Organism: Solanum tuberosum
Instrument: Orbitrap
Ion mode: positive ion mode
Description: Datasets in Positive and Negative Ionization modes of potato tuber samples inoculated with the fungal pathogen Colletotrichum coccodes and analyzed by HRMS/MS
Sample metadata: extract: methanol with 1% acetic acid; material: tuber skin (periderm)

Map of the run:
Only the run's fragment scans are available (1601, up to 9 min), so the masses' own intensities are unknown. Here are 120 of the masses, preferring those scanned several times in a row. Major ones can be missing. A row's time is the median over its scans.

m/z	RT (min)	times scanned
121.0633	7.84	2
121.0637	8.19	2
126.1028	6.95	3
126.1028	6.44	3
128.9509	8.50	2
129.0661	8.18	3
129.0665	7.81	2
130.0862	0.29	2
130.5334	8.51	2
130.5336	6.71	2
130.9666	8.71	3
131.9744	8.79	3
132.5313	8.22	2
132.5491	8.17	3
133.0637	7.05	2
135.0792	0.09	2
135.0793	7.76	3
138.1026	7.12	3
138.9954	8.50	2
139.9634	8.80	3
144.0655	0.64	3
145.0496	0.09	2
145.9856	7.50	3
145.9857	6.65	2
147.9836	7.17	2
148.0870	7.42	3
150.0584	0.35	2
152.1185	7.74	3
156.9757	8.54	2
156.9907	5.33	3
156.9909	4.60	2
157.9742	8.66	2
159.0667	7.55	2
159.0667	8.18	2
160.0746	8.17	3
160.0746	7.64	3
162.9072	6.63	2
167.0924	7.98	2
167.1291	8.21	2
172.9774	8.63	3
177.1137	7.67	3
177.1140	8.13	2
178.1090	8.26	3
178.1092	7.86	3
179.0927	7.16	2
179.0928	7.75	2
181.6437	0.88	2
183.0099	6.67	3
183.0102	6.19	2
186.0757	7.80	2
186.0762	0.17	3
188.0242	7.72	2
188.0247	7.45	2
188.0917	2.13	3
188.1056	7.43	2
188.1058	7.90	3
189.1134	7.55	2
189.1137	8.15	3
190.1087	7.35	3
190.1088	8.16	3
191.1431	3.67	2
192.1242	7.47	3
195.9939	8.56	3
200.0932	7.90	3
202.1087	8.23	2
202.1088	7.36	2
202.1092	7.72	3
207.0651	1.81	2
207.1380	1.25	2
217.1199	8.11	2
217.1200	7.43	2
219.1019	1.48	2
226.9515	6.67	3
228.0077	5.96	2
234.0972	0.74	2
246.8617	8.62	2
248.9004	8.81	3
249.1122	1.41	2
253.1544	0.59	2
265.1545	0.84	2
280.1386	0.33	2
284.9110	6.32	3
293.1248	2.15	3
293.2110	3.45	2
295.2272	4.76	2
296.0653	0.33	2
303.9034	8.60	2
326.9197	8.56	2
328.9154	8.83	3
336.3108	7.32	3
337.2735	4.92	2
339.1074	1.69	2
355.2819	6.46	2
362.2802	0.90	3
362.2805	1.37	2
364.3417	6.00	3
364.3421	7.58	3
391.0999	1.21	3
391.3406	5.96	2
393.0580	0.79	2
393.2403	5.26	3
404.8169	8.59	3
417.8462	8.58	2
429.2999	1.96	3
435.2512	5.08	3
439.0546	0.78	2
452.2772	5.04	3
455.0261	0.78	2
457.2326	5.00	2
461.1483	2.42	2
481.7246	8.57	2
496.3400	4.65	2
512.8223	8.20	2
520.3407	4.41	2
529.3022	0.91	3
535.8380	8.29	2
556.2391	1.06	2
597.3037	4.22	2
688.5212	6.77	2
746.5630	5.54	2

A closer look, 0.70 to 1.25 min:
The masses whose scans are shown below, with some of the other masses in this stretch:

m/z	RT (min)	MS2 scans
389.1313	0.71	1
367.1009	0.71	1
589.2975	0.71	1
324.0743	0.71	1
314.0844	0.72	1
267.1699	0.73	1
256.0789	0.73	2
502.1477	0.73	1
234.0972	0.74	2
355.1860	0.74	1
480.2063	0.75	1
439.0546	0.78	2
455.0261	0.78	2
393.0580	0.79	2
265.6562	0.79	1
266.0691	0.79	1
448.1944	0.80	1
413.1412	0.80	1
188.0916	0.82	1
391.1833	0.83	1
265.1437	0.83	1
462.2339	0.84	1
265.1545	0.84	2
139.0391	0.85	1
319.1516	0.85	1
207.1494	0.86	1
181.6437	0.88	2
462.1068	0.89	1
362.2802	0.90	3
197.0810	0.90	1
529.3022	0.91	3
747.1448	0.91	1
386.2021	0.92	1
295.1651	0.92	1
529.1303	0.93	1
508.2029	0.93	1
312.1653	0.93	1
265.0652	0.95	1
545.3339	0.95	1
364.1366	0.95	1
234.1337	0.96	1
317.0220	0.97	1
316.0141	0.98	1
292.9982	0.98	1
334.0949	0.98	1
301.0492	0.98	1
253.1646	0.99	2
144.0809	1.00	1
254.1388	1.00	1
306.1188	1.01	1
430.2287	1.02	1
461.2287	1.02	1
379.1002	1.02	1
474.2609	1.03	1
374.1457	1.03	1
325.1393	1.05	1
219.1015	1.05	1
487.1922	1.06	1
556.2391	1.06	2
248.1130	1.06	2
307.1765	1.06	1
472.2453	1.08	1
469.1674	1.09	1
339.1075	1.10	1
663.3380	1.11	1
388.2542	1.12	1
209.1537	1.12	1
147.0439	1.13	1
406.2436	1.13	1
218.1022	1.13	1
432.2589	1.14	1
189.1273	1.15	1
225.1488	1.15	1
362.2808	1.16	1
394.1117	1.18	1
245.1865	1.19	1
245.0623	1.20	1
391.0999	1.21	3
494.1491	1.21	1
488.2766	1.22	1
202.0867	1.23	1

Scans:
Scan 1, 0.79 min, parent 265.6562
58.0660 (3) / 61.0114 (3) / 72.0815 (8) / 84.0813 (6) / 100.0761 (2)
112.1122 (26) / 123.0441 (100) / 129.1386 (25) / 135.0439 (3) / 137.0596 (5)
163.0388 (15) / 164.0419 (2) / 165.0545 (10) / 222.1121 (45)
No confident formula. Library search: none.

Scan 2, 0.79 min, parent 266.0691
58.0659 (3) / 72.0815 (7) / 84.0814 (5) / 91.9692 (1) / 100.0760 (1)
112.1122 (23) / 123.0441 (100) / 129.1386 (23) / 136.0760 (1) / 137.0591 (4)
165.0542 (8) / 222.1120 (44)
Ion C9H16NO6S+, likely [M+H]+ of C9H15NO6S; structure open. Likely class: Carboxylic acids and derivatives. This scan alone may not settle the call.
Chance of each structure for C9H15NO6S [M+H]+: CSCCC(NC(=O)CC(O)C(=O)O)C(=O)O, p=0.46; CSCCC(NC(=O)C(O)CC(=O)O)C(=O)O, p=0.12; something else, p=0.42
Annotated peaks: m/z 72.0815 C4H10N+; m/z 84.0814 C5H10N+; m/z 112.1122 C7H14N+; m/z 123.0441 C7H7O2+; m/z 165.0542 C9H9O3+

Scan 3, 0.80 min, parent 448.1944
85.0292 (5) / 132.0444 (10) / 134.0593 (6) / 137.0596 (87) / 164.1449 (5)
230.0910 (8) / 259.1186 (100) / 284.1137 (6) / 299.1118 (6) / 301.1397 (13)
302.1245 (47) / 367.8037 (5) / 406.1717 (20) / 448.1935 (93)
Tentatively NC1=NC2NCC(CNc3ccc(C(=O)NC(CCC(=O)O)C(=O)O)cc3)NC2C(=O)N1 (C19H25N7O6, [M+H]+). Likely class: Carboxylic acids and derivatives.
Chance of each structure for C19H25N7O6 [M+H]+: NC1=NC2NCC(CNc3ccc(C(=O)NC(CCC(=O)O)C(=O)O)cc3)NC2C(=O)N1, p=0.55; something else, p=0.45
Annotated peaks: m/z 85.0292 C4H5O2+; m/z 132.0444 C8H6NO+; m/z 137.0596 C8H9O2+; m/z 302.1245 C14H16N5O3+; m/z 406.1717 C18H24N5O6+; m/z 448.1935 C19H26N7O6+ precursor

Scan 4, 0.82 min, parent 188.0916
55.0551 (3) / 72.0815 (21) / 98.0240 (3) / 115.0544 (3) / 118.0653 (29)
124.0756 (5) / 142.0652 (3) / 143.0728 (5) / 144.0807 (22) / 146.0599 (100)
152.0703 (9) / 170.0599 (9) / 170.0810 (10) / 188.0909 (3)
Tentative composition C8H14NO4+. This scan alone may not settle the call. Much of the strong signal is not assigned to this ion.

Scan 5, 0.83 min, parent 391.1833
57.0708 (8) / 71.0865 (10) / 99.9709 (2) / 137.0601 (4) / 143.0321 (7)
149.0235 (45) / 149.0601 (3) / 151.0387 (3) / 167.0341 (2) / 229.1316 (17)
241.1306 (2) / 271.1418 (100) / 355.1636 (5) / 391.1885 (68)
Precursor loses C6H10O5 to 229.1316. Low-mass fragments fit 71.0865 C5H11+, 57.0708 C4H9+. No confident formula. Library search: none.

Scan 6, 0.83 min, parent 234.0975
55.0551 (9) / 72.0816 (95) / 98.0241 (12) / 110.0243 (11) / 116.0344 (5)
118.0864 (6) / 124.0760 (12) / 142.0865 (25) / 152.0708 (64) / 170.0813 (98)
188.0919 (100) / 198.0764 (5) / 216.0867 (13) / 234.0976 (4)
Tentatively CC(C)C(NC(=O)C(O)CC(=O)O)C(=O)O (C9H15NO6, [M+H]+). Likely class: Carboxylic acids and derivatives.
Chance of each structure for C9H15NO6 [M+H]+: CC(C)C(NC(=O)C(O)CC(=O)O)C(=O)O, p=0.56; CC(C)C(NC(=O)CC(O)C(=O)O)C(=O)O, p=0.15; something else, p=0.29
Annotated peaks: m/z 55.0551 C4H7+; m/z 72.0816 C4H10N+; m/z 98.0241 C4H4NO2+; m/z 110.0243 C5H4NO2+; m/z 116.0344 C4H6NO3+; m/z 118.0864 C5H12NO2+; m/z 124.0760 C7H10NO+; m/z 142.0865 C7H12NO2+; m/z 152.0708 C8H10NO2+; m/z 170.0813 C8H12NO3+; m/z 188.0919 C8H14NO4+; m/z 198.0764 C9H12NO4+; m/z 216.0867 C9H14NO5+; m/z 234.0976 C9H16NO6+ precursor

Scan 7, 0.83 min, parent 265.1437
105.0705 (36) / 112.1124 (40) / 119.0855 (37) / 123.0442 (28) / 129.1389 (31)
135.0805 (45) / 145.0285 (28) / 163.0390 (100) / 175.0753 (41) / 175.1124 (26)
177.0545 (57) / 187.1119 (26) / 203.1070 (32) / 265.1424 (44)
Precursor loses C6H10O4 to 119.0855. Low-mass fragments fit 129.1389 C7H17N2+, 119.0855 C9H11+, 112.1124 C7H14N+, 105.0705 C8H9+. No confident formula. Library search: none.

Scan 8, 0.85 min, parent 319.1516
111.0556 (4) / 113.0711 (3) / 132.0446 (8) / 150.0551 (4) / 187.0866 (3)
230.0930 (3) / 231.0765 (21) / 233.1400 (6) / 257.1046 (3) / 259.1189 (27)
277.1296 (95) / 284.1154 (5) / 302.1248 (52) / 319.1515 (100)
Tentative composition C14H19N6O3+. This scan alone may not settle the call.
Annotated peaks: m/z 111.0556 C5H7N2O+; m/z 132.0446 C8H6NO+; m/z 231.0765 C12H11N2O3+; m/z 233.1400 C12H17N4O+; m/z 259.1189 C13H15N4O2+; m/z 277.1296 C13H17N4O3+; m/z 284.1154 C14H14N5O2+; m/z 302.1248 C14H16N5O3+; m/z 319.1515 C14H19N6O3+ precursor

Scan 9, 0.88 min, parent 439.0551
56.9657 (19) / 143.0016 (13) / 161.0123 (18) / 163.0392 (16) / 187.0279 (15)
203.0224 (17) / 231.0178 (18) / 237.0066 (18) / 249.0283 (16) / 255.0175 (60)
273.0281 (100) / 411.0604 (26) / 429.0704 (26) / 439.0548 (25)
Likely metal adduct ion.

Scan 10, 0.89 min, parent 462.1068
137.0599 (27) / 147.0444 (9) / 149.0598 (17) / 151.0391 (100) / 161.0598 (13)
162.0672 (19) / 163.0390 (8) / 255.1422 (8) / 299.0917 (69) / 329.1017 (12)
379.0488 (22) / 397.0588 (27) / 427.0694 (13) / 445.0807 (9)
Precursor loses H2O + NH3 to 427.0694. Formula candidates: C18H24NO11S+ 0.76; C21H21ClN3O7+ 0.12. If C18H24NO11S+: assigned ions: 445.0807 C18H21O11S+, 427.0694 C18H19O10S+, 397.0588 C17H17O9S+, 379.0488 C17H15O8S+, 299.0917 C17H15O5+, 163.0390 C9H7O3+, 161.0598 C10H9O2+, 151.0391 C8H7O3+, 149.0598 C9H9O2+, 147.0444 C9H7O2+, 137.0599 C8H9O2+. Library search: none.

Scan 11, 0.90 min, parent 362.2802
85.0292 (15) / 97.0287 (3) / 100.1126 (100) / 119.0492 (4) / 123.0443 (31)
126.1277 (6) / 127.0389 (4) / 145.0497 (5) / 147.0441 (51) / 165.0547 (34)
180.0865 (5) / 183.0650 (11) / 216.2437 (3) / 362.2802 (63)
Ion C21H36N3O2+, likely [M+H]+ of C21H35N3O2; structure open. Likely class: Cinnamic acids and derivatives.
Chance of each structure for C21H35N3O2 [M+H]+: CN(C)CCCCN(CCCCN(C)C)C(=O)C=Cc1ccc(O)cc1 (in silico), p=0.23; something else, p=0.77
Annotated peaks: m/z 85.0292 C4H5O2+; m/z 100.1126 C6H14N+; m/z 119.0492 C8H7O+; m/z 123.0443 C7H7O2+; m/z 126.1277 C8H16N+; m/z 147.0441 C9H7O2+; m/z 165.0547 C7H7N3O2+•; m/z 362.2802 C21H36N3O2+ precursor

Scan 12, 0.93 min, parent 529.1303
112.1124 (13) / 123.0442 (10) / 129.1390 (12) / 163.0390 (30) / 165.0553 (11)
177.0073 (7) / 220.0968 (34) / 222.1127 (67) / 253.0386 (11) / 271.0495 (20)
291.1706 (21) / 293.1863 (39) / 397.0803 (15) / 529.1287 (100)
Low-mass fragments fit 129.1390 C7H17N2+, 112.1124 C7H14N+. Formula candidates: C21H25N2O14+ 0.34. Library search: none.

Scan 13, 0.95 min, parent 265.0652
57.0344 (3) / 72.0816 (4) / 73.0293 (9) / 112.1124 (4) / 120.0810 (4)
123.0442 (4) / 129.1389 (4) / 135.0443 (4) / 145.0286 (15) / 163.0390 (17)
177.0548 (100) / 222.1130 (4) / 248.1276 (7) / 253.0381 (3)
Low-mass fragments fit 73.0293 C3H5O2+. Formula candidates: C12H13N2O3S+ 0.24. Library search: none.

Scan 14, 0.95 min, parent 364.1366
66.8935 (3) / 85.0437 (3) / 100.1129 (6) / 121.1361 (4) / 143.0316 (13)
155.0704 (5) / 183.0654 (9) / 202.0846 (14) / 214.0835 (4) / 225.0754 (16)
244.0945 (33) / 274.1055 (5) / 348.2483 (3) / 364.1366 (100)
Tentative composition C16H23NNaO7+.
Chance of each structure for C16H23NO7 [M+Na]+: COc1cc(C=CCNC(C=O)C(O)C(O)C(O)CO)ccc1O, p=0.19; something else, p=0.81
Annotated peaks: m/z 100.1129 C6H14N+; m/z 143.0316 C4H8NaO4+; m/z 155.0704 C8H11O3+; m/z 183.0654 C9H11O4+; m/z 202.0846 C10H13NNaO2+; m/z 214.0835 C11H13NNaO2+; m/z 244.0945 C12H15NNaO3+; m/z 274.1055 C13H17NNaO4+; m/z 364.1366 C16H23NNaO7+ precursor

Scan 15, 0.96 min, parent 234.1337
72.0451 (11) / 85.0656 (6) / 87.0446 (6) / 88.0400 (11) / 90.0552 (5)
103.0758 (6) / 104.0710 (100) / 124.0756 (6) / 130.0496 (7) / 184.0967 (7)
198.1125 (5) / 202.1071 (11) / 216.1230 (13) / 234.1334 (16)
Tentatively Methyl pantothenate, COC(=O)CCNC(=O)C(O)C(C)(C)CO (C10H19NO5, [M+H]+). Likely class: Carboxylic acids and derivatives.
Chance of each structure for C10H19NO5 [M+H]+: Methyl pantothenate, COC(=O)CCNC(=O)C(O)C(C)(C)CO, p=0.64; something else, p=0.36
Annotated peaks: m/z 72.0451 C3H6NO+; m/z 85.0656 C5H9O+; m/z 87.0446 C4H7O2+; m/z 88.0400 C3H6NO2+; m/z 90.0552 C3H8NO2+; m/z 103.0758 C5H11O2+; m/z 104.0710 C4H10NO2+; m/z 124.0756 C7H10NO+; m/z 130.0496 C5H8NO3+; m/z 184.0967 C9H14NO3+; m/z 198.1125 C10H16NO3+; m/z 202.1071 C9H16NO4+; m/z 216.1230 C10H18NO4+; m/z 234.1334 C10H20NO5+ precursor

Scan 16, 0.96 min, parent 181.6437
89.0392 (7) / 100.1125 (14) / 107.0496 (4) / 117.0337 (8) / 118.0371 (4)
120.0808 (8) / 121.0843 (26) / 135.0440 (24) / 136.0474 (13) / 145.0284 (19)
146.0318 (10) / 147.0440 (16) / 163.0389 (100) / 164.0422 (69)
No confident formula. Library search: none.

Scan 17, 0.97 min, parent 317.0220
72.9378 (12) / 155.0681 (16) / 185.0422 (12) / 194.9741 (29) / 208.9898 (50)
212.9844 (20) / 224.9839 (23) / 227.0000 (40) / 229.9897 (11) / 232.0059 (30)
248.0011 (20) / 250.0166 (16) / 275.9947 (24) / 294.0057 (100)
Reads as iron adduct ion (FeC13H13N2O4+).

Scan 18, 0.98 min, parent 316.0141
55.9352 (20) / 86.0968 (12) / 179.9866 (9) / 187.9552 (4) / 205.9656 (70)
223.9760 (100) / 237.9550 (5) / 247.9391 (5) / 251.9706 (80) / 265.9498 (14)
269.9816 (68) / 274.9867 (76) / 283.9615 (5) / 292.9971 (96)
Likely inorganic or metal-containing ion.

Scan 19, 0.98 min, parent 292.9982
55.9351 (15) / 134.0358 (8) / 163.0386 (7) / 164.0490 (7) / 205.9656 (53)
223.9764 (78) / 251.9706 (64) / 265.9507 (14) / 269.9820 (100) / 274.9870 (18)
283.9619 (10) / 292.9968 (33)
Likely inorganic or metal-containing ion.

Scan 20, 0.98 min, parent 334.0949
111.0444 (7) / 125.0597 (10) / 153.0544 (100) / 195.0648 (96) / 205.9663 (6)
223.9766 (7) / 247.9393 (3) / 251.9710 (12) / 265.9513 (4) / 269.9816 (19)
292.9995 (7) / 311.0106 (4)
Formula candidates: C13H20NO7S+ 0.31; C16H17ClN3O3+ 0.10. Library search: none.

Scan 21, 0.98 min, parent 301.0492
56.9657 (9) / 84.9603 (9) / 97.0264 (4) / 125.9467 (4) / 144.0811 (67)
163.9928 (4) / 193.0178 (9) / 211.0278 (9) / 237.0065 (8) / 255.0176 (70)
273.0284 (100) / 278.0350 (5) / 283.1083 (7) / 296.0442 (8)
Likely metal adduct ion.

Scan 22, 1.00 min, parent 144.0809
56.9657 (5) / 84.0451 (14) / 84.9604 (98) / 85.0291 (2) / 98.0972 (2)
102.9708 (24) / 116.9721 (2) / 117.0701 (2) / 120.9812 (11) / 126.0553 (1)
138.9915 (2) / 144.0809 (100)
Tentative composition C10H10N+. Much of the strong signal is not assigned to this ion.

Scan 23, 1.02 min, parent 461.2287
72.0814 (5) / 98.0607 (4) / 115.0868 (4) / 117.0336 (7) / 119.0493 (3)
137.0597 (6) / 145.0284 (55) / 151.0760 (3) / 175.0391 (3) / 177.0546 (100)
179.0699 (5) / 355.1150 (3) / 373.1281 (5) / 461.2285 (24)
Formula candidates: C24H33N2O7+ 0.47. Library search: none.

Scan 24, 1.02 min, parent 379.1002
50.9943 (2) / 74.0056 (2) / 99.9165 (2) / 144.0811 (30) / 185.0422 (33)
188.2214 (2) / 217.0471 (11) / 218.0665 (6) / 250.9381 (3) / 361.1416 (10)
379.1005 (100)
Ion C16H20NaO9+, likely [M+Na]+ of C16H20O9; structure open.

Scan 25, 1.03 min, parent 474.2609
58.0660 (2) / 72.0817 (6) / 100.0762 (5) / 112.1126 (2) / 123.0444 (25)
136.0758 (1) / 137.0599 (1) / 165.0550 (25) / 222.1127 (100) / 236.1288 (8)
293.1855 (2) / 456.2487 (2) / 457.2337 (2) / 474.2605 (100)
Likely Di-dihydrocaffeoyl spermidine, O=C(CCc1ccc(O)c(O)c1)NCCCCNCCCNC(=O)CCc1ccc(O)c(O)c1 (C25H35N3O6, [M+H]+). Likely class: Phenols.
Chance of each structure for C25H35N3O6 [M+H]+: Di-dihydrocaffeoyl spermidine, O=C(CCc1ccc(O)c(O)c1)NCCCCNCCCNC(=O)CCc1ccc(O)c(O)c1, p=0.82; NCCCCN(CCCNC(=O)CCc1ccc(O)c(O)c1)C(=O)CCc1ccc(O)c(O)c1, p=0.06; NCCCNCCCCN(C(=O)CCc1ccc(O)c(O)c1)C(=O)CCc1ccc(O)c(O)c1, p=0.03; NCCCN(CCCCNC(=O)CCc1ccc(O)c(O)c1)C(=O)CCc1ccc(O)c(O)c1, p=0.03; something else, p=0.06
Annotated peaks: m/z 72.0817 C4H10N+; m/z 100.0762 C5H10NO+; m/z 123.0444 C7H7O2+; m/z 165.0550 C9H9O3+; m/z 222.1127 C12H16NO3+; m/z 236.1288 C13H18NO3+; m/z 474.2605 C25H36N3O6+ precursor

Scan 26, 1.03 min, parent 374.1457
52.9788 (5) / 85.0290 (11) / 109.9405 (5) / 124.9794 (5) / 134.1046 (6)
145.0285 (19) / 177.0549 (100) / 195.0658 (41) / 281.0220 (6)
Elutes with scan 24, and together they fit one molecule, C16H20O9, as [M+Na]+ there and [M+NH4]+ here. [M+NH4]+ of C16H20O9; a weak lead is COc1cc(C=CC(=O)O)ccc1OC1OC(CO)C(O)C(O)C1O or something close to it. Likely class: Organooxygen compounds.
Annotated peaks: m/z 85.0290 C4H5O2+; m/z 145.0285 C9H5O2+; m/z 177.0549 C10H9O3+; m/z 195.0658 C10H11O4+

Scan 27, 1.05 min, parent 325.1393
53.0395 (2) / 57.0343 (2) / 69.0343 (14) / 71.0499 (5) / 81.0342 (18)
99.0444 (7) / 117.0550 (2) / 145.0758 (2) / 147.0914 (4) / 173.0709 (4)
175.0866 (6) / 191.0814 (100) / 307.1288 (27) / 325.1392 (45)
Likely Quinoxalinedione + 2Methyl +, Cc1cc2[nH]c(=O)c(=O)n(CC(O)C(O)C(O)CO)c2cc1C (C15H20N2O6, [M+H]+). Likely class: Diazanaphthalenes.
Chance of each structure for C15H20N2O6 [M+H]+: Quinoxalinedione + 2Methyl +, Cc1cc2[nH]c(=O)c(=O)n(CC(O)C(O)C(O)CO)c2cc1C, p=0.84; something else, p=0.16
Annotated peaks: m/z 69.0343 C4H5O+; m/z 71.0499 C4H7O+; m/z 81.0342 C5H5O+; m/z 99.0444 C5H7O2+; m/z 173.0709 C10H9N2O+; m/z 175.0866 C10H11N2O+; m/z 191.0814 C10H11N2O2+; m/z 307.1288 C15H19N2O5+; m/z 325.1392 C15H21N2O6+ precursor

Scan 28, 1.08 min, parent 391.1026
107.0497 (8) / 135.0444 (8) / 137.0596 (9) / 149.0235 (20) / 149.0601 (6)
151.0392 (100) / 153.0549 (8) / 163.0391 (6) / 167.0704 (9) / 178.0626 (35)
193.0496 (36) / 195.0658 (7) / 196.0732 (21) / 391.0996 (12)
Tentative composition C19H19O9+.
Annotated peaks: m/z 107.0497 C7H7O+; m/z 135.0444 C8H7O2+; m/z 137.0596 C8H9O2+; m/z 149.0235 C8H5O3+; m/z 149.0601 C9H9O2+; m/z 151.0392 C8H7O3+; m/z 153.0549 C8H9O3+; m/z 163.0391 C9H7O3+; m/z 167.0704 C9H11O3+; m/z 178.0626 C10H10O3+•; m/z 193.0496 C10H9O4+; m/z 195.0658 C10H11O4+; m/z 196.0732 C10H12O4+•; m/z 391.0996 C19H19O9+ precursor

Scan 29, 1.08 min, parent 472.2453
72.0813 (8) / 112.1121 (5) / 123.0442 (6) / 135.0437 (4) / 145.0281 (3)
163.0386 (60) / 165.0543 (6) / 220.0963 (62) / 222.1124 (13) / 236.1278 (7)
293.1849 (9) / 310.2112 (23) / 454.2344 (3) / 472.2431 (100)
Tentatively O=C(C=Cc1ccc(O)c(O)c1)NCCCNCCCCNC(=O)CCc1ccc(O)c(O)c1 (C25H33N3O6, [M+H]+). Likely class: Phenols.
Chance of each structure for C25H33N3O6 [M+H]+: O=C(C=Cc1ccc(O)c(O)c1)NCCCNCCCCNC(=O)CCc1ccc(O)c(O)c1, p=0.62; something else, p=0.38
Annotated peaks: m/z 72.0813 C4H10N+; m/z 112.1121 C7H14N+; m/z 123.0442 C7H7O2+; m/z 135.0437 C8H7O2+; m/z 145.0281 C9H5O2+; m/z 163.0386 C9H7O3+; m/z 165.0543 C9H9O3+; m/z 220.0963 C12H14NO3+; m/z 222.1124 C12H16NO3+; m/z 236.1278 C13H18NO3+; m/z 293.1849 C16H25N2O3+; m/z 454.2344 C25H32N3O5+; m/z 472.2431 C25H34N3O6+ precursor

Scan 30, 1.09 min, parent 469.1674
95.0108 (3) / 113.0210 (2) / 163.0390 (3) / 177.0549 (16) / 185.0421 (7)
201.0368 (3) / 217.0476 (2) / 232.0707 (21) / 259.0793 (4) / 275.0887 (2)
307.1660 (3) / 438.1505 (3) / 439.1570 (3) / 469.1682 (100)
[M+Na]+ of C20H30O11; a weak lead is COc1cc(C=CCO)cc(OC)c1OC(CO)COC1OC(CO)C(O)C(O)C1O or something close to it. Likely class: Organooxygen compounds.
Annotated peaks: m/z 95.0108 C3H4NaO2+; m/z 113.0210 C3H6NaO3+; m/z 163.0390 C9H7O3+; m/z 177.0549 C10H9O3+; m/z 185.0421 C6H10NaO5+; m/z 201.0368 C6H10NaO6+; m/z 217.0476 C10H10NaO4+; m/z 232.0707 C11H13NaO4+•; m/z 259.0793 C9H16NaO7+; m/z 275.0887 C13H16NaO5+; m/z 438.1505 C19H27NaO10+•; m/z 439.1570 C19H28NaO10+; m/z 469.1682 C20H30NaO11+ precursor

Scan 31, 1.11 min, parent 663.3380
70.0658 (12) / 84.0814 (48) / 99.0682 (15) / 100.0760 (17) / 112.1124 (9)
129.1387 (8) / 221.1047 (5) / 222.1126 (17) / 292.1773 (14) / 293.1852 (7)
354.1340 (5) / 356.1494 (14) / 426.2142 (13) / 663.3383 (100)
Low-mass fragments fit 129.1387 C7H17N2+, 112.1124 C7H14N+, 84.0814 C5H10N+, 70.0658 C4H8N+. No confident formula. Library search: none.

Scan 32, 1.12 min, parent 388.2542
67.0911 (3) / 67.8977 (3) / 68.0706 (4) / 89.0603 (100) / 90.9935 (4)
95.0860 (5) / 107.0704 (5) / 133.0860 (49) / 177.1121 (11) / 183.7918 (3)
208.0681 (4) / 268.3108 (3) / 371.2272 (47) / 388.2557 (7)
Likely Octaethylene glycol, OCCOCCOCCOCCOCCOCCOCCOCCO (C16H34O9, [M+NH4]+). Likely class: Organooxygen compounds.
Chance of each structure for C16H34O9 [M+NH4]+: Octaethylene glycol, OCCOCCOCCOCCOCCOCCOCCOCCO, p=0.90; something else, p=0.10
Annotated peaks: m/z 89.0603 C4H9O2+; m/z 95.0860 C7H11+; m/z 107.0704 C4H11O3+; m/z 133.0860 C6H13O3+; m/z 177.1121 C8H17O4+; m/z 371.2272 C16H35O9+; m/z 388.2557 C16H38NO9+ precursor

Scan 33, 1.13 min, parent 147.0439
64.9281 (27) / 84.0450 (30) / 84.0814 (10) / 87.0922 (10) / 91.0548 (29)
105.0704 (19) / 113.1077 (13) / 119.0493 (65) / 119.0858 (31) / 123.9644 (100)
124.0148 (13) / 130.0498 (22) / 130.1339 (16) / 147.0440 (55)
Composition C9H7O2+; not identified further. Much of the strong signal is not assigned to this ion.

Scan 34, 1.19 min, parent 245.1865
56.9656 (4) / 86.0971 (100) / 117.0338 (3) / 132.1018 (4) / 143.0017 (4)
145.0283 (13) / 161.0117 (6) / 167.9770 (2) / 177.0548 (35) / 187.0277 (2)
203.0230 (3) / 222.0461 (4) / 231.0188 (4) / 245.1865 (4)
Ion C12H25N2O3+, likely [M+H]+ of C12H24N2O3; structure open. Likely class: Carboxylic acids and derivatives.
Chance of each structure for C12H24N2O3 [M+H]+: Leucylleucine, CC(C)CC(N)C(=O)NC(CC(C)C)C(=O)O, p=0.16; H-Leu-Ile-OH, CCC(C)C(NC(=O)C(N)CC(C)C)C(=O)O, p=0.06; H-Ile-Leu-OH, CCC(C)C(N)C(=O)NC(CC(C)C)C(=O)O, p=0.04; Isoleucylisoleucine, CCC(C)C(N)C(=O)NC(C(=O)O)C(C)CC, p=0.04; something else, p=0.70
Annotated peaks: m/z 86.0971 C5H12N+; m/z 132.1018 C6H14NO2+; m/z 245.1865 C12H25N2O3+ precursor

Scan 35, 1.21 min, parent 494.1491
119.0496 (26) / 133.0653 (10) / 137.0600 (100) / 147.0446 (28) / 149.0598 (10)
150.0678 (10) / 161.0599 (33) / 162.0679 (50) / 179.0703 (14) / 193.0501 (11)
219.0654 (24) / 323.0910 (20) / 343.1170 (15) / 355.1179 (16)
Tentative composition C23H28NO9S+.
Annotated peaks: m/z 119.0496 C8H7O+; m/z 133.0653 C9H9O+; m/z 137.0600 C8H9O2+; m/z 147.0446 C9H7O2+; m/z 149.0598 C9H9O2+; m/z 150.0678 C9H10O2+•; m/z 161.0599 C10H9O2+; m/z 162.0679 C10H10O2+•; m/z 179.0703 C10H11O3+; m/z 193.0501 C10H9O4+; m/z 219.0654 C12H11O4+; m/z 323.0910 C19H15O5+; m/z 343.1170 C19H19O6+; m/z 355.1179 C20H19O6+

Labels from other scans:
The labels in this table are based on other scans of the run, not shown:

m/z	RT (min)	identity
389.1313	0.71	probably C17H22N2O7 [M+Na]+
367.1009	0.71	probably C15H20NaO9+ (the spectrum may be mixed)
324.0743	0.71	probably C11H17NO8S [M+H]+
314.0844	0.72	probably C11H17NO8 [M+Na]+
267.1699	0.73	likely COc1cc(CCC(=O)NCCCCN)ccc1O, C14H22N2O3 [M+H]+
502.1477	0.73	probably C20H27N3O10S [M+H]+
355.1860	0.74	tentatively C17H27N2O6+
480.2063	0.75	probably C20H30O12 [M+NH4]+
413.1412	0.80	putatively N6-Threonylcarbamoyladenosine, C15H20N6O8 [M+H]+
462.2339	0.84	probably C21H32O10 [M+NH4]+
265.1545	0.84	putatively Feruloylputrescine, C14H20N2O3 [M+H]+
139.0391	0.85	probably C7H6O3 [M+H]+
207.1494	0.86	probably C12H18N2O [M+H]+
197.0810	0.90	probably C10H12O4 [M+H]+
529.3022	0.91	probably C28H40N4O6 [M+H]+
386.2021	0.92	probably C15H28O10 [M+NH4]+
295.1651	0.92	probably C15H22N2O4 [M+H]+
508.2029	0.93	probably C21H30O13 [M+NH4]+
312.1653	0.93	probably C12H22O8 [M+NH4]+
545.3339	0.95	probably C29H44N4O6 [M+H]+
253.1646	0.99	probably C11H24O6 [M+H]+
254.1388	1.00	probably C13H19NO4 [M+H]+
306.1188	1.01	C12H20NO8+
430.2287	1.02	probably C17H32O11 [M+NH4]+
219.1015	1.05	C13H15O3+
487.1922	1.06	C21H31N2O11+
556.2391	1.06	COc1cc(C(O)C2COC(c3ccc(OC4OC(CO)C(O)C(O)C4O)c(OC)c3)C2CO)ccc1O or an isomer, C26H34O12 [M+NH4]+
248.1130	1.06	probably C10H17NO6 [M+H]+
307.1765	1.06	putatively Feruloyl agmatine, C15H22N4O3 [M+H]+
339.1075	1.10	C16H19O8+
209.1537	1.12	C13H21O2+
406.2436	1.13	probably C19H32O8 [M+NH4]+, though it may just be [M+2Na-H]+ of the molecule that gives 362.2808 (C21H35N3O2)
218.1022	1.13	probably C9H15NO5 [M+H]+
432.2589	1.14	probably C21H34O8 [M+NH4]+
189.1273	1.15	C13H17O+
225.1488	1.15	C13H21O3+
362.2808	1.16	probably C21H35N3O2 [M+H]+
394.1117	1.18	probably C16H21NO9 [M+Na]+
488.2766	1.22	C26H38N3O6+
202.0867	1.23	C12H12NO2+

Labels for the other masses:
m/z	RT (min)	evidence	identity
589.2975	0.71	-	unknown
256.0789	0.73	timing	probably [M+Na]+ of the molecule that gives 234.0972 (tentatively CC(C)C(NC(=O)C(O)CC(=O)O)C(=O)O)
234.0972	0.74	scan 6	tentatively CC(C)C(NC(=O)C(O)CC(=O)O)C(=O)O, C9H15NO6 [M+H]+
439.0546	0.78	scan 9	probably a metal adduct ion
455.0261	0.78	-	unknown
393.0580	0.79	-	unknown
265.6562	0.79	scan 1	unknown
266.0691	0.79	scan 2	probably C9H15NO6S [M+H]+
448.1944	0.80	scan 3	tentatively NC1=NC2NCC(CNc3ccc(C(=O)NC(CCC(=O)O)C(=O)O)cc3)NC2C(=O)N1, C19H25N7O6 [M+H]+
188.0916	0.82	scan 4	tentatively C8H14NO4+ (the spectrum may be mixed)
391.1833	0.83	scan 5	unknown
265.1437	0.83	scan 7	unknown
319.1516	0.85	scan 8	tentatively C14H19N6O3+
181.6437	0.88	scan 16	unknown
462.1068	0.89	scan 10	unknown
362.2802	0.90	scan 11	probably C21H35N3O2 [M+H]+
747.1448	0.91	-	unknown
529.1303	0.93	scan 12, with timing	probably [M+K]+ of the molecule that gives 508.2029 (C21H30O13)
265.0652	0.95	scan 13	unknown
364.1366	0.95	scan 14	tentatively C16H23NNaO7+
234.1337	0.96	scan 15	tentatively Methyl pantothenate, C10H19NO5 [M+H]+
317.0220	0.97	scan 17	probably an iron adduct ion
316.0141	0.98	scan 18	probably an inorganic or metal-containing ion
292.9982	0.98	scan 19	probably an inorganic or metal-containing ion
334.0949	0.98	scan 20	unknown
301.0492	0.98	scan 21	probably a metal adduct ion
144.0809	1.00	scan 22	tentatively C10H10N+ (the spectrum may be mixed)
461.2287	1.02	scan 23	unknown
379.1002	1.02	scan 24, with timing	probably [M+Na]+ of the molecule that gives 374.1457 (tentatively COc1cc(C=CC(=O)O)ccc1OC1OC(CO)C(O)C(O)C1O or an isomer)
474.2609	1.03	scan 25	likely Di-dihydrocaffeoyl spermidine, C25H35N3O6 [M+H]+
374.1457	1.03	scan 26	tentatively COc1cc(C=CC(=O)O)ccc1OC1OC(CO)C(O)C(O)C1O or an isomer, C16H20O9 [M+NH4]+
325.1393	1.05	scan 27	likely Quinoxalinedione + 2Methyl +, C15H20N2O6 [M+H]+
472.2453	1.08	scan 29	tentatively O=C(C=Cc1ccc(O)c(O)c1)NCCCNCCCCNC(=O)CCc1ccc(O)c(O)c1, C25H33N3O6 [M+H]+
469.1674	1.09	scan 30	tentatively COc1cc(C=CCO)cc(OC)c1OC(CO)COC1OC(CO)C(O)C(O)C1O or an isomer, C20H30O11 [M+Na]+
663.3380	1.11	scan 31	unknown
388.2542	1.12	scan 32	likely Octaethylene glycol, C16H34O9 [M+NH4]+, usually a lab contaminant
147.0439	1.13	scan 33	probably C9H7O2+ (the spectrum may be mixed)
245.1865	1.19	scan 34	probably C12H24N2O3 [M+H]+
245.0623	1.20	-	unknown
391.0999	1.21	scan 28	tentatively C19H19O9+
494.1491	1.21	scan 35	tentatively C23H28NO9S+

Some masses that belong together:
- At 0.74 min, 2 masses probably come from one molecule, tentatively CC(C)C(NC(=O)C(O)CC(=O)O)C(=O)O (C9H15NO6): 234.0972 [M+H]+ and 256.0789 [M+Na]+.
- At 0.93 min, 2 masses probably come from one molecule, C21H30O13: 508.2029 [M+NH4]+ and 529.1303 [M+K]+.
- At 1.03 min, 2 masses probably come from one molecule, tentatively COc1cc(C=CC(=O)O)ccc1OC1OC(CO)C(O)C(O)C1O or an isomer (C16H20O9): 374.1457 [M+NH4]+ and 379.1002 [M+Na]+.